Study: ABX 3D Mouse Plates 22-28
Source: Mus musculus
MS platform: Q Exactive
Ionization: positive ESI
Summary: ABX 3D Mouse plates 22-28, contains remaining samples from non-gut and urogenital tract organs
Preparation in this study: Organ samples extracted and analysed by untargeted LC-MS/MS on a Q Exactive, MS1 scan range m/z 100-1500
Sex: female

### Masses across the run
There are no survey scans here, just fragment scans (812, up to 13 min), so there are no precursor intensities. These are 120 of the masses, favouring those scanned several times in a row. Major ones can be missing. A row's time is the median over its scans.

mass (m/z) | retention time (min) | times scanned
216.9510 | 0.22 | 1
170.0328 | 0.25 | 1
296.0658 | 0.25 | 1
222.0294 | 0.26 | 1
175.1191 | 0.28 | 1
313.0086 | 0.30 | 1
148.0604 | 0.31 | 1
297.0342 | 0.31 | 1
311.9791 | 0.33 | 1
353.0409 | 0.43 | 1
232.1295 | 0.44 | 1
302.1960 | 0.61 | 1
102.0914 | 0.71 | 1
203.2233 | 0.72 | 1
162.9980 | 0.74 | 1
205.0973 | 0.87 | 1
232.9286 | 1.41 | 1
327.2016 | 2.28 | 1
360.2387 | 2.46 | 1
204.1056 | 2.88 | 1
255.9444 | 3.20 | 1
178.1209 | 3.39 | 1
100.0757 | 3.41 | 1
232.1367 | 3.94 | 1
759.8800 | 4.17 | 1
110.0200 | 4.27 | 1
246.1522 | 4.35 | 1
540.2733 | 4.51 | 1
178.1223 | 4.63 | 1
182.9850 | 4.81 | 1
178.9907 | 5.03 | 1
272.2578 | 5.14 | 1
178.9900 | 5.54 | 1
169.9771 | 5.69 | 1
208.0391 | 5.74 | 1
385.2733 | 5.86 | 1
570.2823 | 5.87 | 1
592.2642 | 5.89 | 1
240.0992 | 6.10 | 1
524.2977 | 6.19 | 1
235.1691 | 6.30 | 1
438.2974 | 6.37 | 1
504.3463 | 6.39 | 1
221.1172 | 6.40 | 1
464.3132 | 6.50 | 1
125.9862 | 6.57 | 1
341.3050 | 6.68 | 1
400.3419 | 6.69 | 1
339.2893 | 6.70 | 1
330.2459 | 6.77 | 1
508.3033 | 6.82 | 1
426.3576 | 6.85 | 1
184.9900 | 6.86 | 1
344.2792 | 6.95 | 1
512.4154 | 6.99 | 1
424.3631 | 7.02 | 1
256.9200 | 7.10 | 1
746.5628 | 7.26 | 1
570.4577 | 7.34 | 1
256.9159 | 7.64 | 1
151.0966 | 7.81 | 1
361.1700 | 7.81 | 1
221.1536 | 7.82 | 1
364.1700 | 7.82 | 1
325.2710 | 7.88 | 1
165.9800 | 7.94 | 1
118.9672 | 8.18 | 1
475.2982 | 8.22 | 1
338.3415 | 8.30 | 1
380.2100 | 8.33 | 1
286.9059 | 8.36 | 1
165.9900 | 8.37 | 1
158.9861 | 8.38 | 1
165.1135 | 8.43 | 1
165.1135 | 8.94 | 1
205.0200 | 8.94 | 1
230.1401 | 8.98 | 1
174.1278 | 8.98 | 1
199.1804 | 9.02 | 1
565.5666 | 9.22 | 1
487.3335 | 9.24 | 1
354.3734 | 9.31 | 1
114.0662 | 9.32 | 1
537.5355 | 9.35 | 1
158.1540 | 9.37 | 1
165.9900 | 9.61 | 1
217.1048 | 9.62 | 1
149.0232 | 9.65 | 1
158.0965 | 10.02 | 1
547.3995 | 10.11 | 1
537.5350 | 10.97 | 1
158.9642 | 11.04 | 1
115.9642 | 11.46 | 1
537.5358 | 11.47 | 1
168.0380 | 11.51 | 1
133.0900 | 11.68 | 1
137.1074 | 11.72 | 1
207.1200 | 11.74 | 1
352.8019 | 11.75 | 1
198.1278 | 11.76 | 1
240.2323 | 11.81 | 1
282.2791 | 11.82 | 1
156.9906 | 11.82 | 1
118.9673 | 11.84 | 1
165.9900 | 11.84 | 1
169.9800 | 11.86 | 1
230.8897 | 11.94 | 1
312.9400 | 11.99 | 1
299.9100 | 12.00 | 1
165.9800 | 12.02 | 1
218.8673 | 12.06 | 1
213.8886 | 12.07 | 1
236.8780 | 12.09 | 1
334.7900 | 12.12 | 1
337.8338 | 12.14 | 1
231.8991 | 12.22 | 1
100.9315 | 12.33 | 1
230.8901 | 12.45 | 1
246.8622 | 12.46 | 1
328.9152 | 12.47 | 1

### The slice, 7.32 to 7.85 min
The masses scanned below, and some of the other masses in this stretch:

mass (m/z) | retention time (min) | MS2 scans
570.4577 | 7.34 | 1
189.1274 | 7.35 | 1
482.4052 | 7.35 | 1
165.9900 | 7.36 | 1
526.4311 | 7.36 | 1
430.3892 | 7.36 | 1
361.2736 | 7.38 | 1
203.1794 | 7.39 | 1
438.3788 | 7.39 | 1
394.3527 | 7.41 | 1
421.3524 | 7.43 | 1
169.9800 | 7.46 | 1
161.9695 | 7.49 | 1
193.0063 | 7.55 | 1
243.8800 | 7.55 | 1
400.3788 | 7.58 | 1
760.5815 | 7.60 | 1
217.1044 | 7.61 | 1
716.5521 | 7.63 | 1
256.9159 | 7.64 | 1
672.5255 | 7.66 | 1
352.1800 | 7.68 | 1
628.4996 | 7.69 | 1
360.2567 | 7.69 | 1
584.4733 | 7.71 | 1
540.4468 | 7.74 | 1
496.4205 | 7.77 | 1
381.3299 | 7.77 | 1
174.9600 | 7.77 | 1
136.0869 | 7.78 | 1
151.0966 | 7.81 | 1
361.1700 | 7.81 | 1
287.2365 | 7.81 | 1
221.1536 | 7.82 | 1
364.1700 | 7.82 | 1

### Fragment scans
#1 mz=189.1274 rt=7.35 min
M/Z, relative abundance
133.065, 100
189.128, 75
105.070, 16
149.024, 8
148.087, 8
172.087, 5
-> Ion formula C13H17O+; adduct and structure open.
Peak assignments:
  189.128 = precursor
  133.065 = C9H9O+ (loss of C4H8)
  105.070 = C8H9+ (loss of C5H8O)

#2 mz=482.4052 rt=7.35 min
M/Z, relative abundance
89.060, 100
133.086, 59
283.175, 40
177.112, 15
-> Likely formula C25H52O7 ([M+NH4]+, ion C25H56NO7+).
Peak assignments:
  283.175 = C12H27O7+ (loss of C13H29N)
Ranked candidates for C25H52O7 [M+NH4]+:
  CCCCCCCCCCCCCOCCOCCOCCOCCOCCOCCO: 28%
  CCCCCCCCCCCC(C)OCCOCCOCCOCCOCCOCCO (in silico): 6%
  none of these: 66%

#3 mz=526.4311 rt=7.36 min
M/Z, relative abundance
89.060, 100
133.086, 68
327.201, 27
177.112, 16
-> Likely formula C27H56O8 ([M+NH4]+, ion C27H60NO8+). Likely class: Organooxygen compounds.
Peak assignments:
  327.201 = C14H31O8+ (loss of C13H29N)
Ranked candidates for C27H56O8 [M+NH4]+:
  CCCCCCCCCCCCCOCCOCCOCCOCCOCCOCCOCCO: 19%
  CCCCCCCCCCCC(C)OCCOCCOCCOCCOCCOCCOCCO (in silico): 10%
  none of these: 71%

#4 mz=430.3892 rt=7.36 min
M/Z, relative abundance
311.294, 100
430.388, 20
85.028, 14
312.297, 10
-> Tentative composition C25H52NO4+.
Peak assignments:
  430.388 = precursor
  311.294 = C20H39O2+ (loss of C5H13NO2)
  85.028 = C4H5O2+
Ranked candidates for C25H52NO4 [M]+:
  bis(2-hydroxyethyl)-methyl-(2-octadecanoyloxyethyl)azanium, CCCCCCCCCCCCCCCCCC(=O)OCC[N+](C)(CCO)CCO: 45%
  none of these: 55%

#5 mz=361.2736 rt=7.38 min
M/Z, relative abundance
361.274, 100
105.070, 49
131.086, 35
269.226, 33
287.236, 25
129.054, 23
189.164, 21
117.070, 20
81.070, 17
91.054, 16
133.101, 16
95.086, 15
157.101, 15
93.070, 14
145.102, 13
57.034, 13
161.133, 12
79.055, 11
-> Tentatively the lipid MG 20:4 (C23H38O4, [M+H-H2O]+).
Peak assignments:
  361.274 = precursor
  269.226 = C20H29+ (loss of C3H8O3)
  189.164 = C14H21+ (loss of C9H16O3)
  161.133 = C12H17+
  157.101 = C12H13+
  145.102 = C11H13+
  133.101 = C10H13+
  131.086 = C10H11+
  129.054 = C6H9O3+
  117.070 = C9H9+
  105.070 = C8H9+
  95.086 = C7H11+
  93.070 = C7H9+
  91.054 = C7H7+
  81.070 = C6H9+
  79.055 = C6H7+
  57.034 = C3H5O+

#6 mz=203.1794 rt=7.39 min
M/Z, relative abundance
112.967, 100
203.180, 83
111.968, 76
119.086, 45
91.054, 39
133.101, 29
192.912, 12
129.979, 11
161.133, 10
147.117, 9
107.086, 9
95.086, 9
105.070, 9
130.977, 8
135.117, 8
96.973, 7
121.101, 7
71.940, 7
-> Tentative composition C15H23+.

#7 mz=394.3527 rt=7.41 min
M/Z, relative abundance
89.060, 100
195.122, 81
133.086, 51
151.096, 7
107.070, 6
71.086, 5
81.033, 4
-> Likely formula C21H44O5 ([M+NH4]+, ion C21H48NO5+). Likely class: Organooxygen compounds.
Peak assignments:
  195.122 = C8H19O5+ (loss of C13H29N)
  151.096 = C6H15O4+
  107.070 = C4H11O3+
  81.033 = C5H5O+
  71.086 = C5H11+
Ranked candidates for C21H44O5 [M+NH4]+:
  2-[2-[2-(2-tridecoxyethoxy)ethoxy]ethoxy]ethanol, CCCCCCCCCCCCCOCCOCCOCCOCCO: 13%
  2-[2-[2-(2-tridecan-7-yloxyethoxy)ethoxy]ethoxy]ethanol, CCCCCCC(CCCCCC)OCCOCCOCCOCCO: 6%
  CCCCCCCCCCCC(C)OCCOCCOCCOCCO (in silico): 4%
  none of these: 77%

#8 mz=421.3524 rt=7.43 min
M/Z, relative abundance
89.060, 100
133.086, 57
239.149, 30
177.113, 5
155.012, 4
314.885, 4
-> Likely formula C23H48O6 ([M+H]+, ion C23H49O6+). Likely class: Organooxygen compounds.
Peak assignments:
  239.149 = C10H23O6+ (loss of C13H26)
Ranked candidates for C23H48O6 [M+H]+:
  2-[2-[2-[2-(2-tridecoxyethoxy)ethoxy]ethoxy]ethoxy]ethanol, CCCCCCCCCCCCCOCCOCCOCCOCCOCCO: 16%
  CCCCCCCCCCCC(C)OCCOCCOCCOCCOCCO (in silico): 8%
  none of these: 76%

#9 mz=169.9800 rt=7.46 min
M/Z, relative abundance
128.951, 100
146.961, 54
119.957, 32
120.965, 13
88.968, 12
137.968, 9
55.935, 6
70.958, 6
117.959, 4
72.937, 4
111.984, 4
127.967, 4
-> Reads as inorganic or metal-containing ion.

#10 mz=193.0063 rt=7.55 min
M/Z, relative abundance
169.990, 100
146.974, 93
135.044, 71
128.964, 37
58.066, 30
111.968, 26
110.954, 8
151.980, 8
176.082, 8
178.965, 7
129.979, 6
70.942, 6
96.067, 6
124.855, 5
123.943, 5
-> Probably not a sample metabolite as such: iron adduct ion, FeC7H9N2O+.

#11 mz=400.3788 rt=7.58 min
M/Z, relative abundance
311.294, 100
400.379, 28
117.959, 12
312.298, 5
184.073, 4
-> Ion formula C24H50NO3+; adduct and structure open.
Peak assignments:
  400.379 = precursor
  311.294 = C20H39O2+ (loss of C4H11NO)
Ranked candidates for C24H50NO3 [M]+:
  2-hydroxyethyl-dimethyl-(2-octadecanoyloxyethyl)azanium, CCCCCCCCCCCCCCCCCC(=O)OCC[N+](C)(C)CCO: 40%
  none of these: 60%

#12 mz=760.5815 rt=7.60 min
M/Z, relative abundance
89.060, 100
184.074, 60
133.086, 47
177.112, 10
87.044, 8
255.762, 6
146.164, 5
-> Lipid: PC 34:1 (C42H82NO8P, [M+H]+).
Peak assignments:
  184.074 = C5H15NO4P+
  87.044 = C4H7O2+

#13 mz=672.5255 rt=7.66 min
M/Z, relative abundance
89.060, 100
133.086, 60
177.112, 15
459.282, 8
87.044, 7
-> Likely formula C34H70O11 ([M+NH4]+, ion C34H74NO11+).
Peak assignments:
  459.282 = C20H43O11+
  177.112 = C8H17O4+
  133.086 = C6H13O3+
  89.060 = C4H9O2+
  87.044 = C4H7O2+
Ranked candidates for C34H70O11 [M+NH4]+:
  CCCCCCCCCCCCCCOCCOCCOCCOCCOCCOCCOCCOCCOCCOCCO: 28%
  CCCCCCCCCCCCC(C)OCCOCCOCCOCCOCCOCCOCCOCCOCCOCCO (in silico): 5%
  none of these: 67%

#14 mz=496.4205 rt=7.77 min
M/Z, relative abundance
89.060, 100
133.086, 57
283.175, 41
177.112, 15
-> Likely formula C26H54O7 ([M+NH4]+, ion C26H58NO7+).
Peak assignments:
  283.175 = C12H27O7+

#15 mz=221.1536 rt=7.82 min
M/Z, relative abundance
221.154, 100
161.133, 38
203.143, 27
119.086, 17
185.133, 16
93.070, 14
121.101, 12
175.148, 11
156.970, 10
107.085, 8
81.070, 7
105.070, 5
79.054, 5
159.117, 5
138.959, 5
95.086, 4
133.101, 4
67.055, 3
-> Ion formula C14H21O2+; adduct and structure open.
Peak assignments:
  221.154 = precursor
  203.143 = C14H19O+ (loss of H2O)
  185.133 = C14H17+ (loss of 2 H2O)
  175.148 = C13H19+ (loss of CH2O2)
  161.133 = C12H17+ (loss of C2H4O2)
  159.117 = C12H15+ (loss of C2H6O2)
  133.101 = C10H13+ (loss of C4H8O2)
  121.101 = C9H13+ (loss of C5H8O2)
  119.086 = C9H11+ (loss of C5H10O2)
  107.085 = C8H11+ (loss of C6H10O2)
  105.070 = C8H9+ (loss of C6H12O2)
  95.086 = C7H11+ (loss of C7H10O2)
  93.070 = C7H9+ (loss of C7H12O2)
  81.070 = C6H9+ (loss of C8H12O2)
  79.054 = C6H7+ (loss of C8H14O2)
  67.055 = C5H7+ (loss of C9H14O2)

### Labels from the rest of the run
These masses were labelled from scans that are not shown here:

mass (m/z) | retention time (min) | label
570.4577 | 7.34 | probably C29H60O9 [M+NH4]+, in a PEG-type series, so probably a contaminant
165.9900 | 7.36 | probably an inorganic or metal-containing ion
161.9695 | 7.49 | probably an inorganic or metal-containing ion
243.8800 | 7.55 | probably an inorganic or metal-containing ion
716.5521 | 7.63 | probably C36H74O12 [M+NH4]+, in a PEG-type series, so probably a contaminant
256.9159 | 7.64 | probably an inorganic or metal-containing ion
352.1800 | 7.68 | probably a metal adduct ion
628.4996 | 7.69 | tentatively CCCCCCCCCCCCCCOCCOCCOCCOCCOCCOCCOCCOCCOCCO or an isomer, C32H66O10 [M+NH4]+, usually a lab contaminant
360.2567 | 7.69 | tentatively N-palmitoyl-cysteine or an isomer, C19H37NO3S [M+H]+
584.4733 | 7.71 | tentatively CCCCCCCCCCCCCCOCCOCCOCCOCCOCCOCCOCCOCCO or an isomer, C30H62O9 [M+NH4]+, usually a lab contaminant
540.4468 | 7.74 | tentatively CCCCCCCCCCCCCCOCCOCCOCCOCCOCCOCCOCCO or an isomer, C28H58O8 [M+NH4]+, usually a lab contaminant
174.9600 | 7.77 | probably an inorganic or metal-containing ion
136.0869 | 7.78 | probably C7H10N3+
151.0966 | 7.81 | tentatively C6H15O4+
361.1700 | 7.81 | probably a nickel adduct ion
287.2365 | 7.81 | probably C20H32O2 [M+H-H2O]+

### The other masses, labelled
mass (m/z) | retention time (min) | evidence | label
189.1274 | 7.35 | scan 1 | C13H17O+
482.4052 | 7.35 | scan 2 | probably C25H52O7 [M+NH4]+, in a PEG-type series, so probably a contaminant
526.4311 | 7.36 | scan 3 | probably C27H56O8 [M+NH4]+, in a PEG-type series, so probably a contaminant
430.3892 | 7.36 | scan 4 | tentatively C25H52NO4+
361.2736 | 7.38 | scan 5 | tentatively MG 20:4, C23H38O4 [M+H-H2O]+
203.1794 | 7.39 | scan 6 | tentatively C15H23+
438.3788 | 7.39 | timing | probably [M+NH4]+ of the molecule that gives 421.3524 (C23H48O6)
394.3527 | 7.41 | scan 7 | probably C21H44O5 [M+NH4]+, in a PEG-type series, so probably a contaminant
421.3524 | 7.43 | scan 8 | probably C23H48O6 [M+H]+
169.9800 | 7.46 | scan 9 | probably an inorganic or metal-containing ion
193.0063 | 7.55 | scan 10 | probably an iron adduct ion
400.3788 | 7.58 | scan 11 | C24H50NO3+
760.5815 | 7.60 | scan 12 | PC 34:1, C42H82NO8P [M+H]+
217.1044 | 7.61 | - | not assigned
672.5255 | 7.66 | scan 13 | probably C34H70O11 [M+NH4]+, in a PEG-type series, so probably a contaminant
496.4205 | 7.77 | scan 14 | probably C26H54O7 [M+NH4]+, in a PEG-type series, so probably a contaminant
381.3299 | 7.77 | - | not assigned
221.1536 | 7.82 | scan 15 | C14H21O2+
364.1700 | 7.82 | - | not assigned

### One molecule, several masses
- At 7.43 min, 2 masses probably come from one molecule, C23H48O6: 421.3524 [M+H]+ and 438.3788 [M+NH4]+.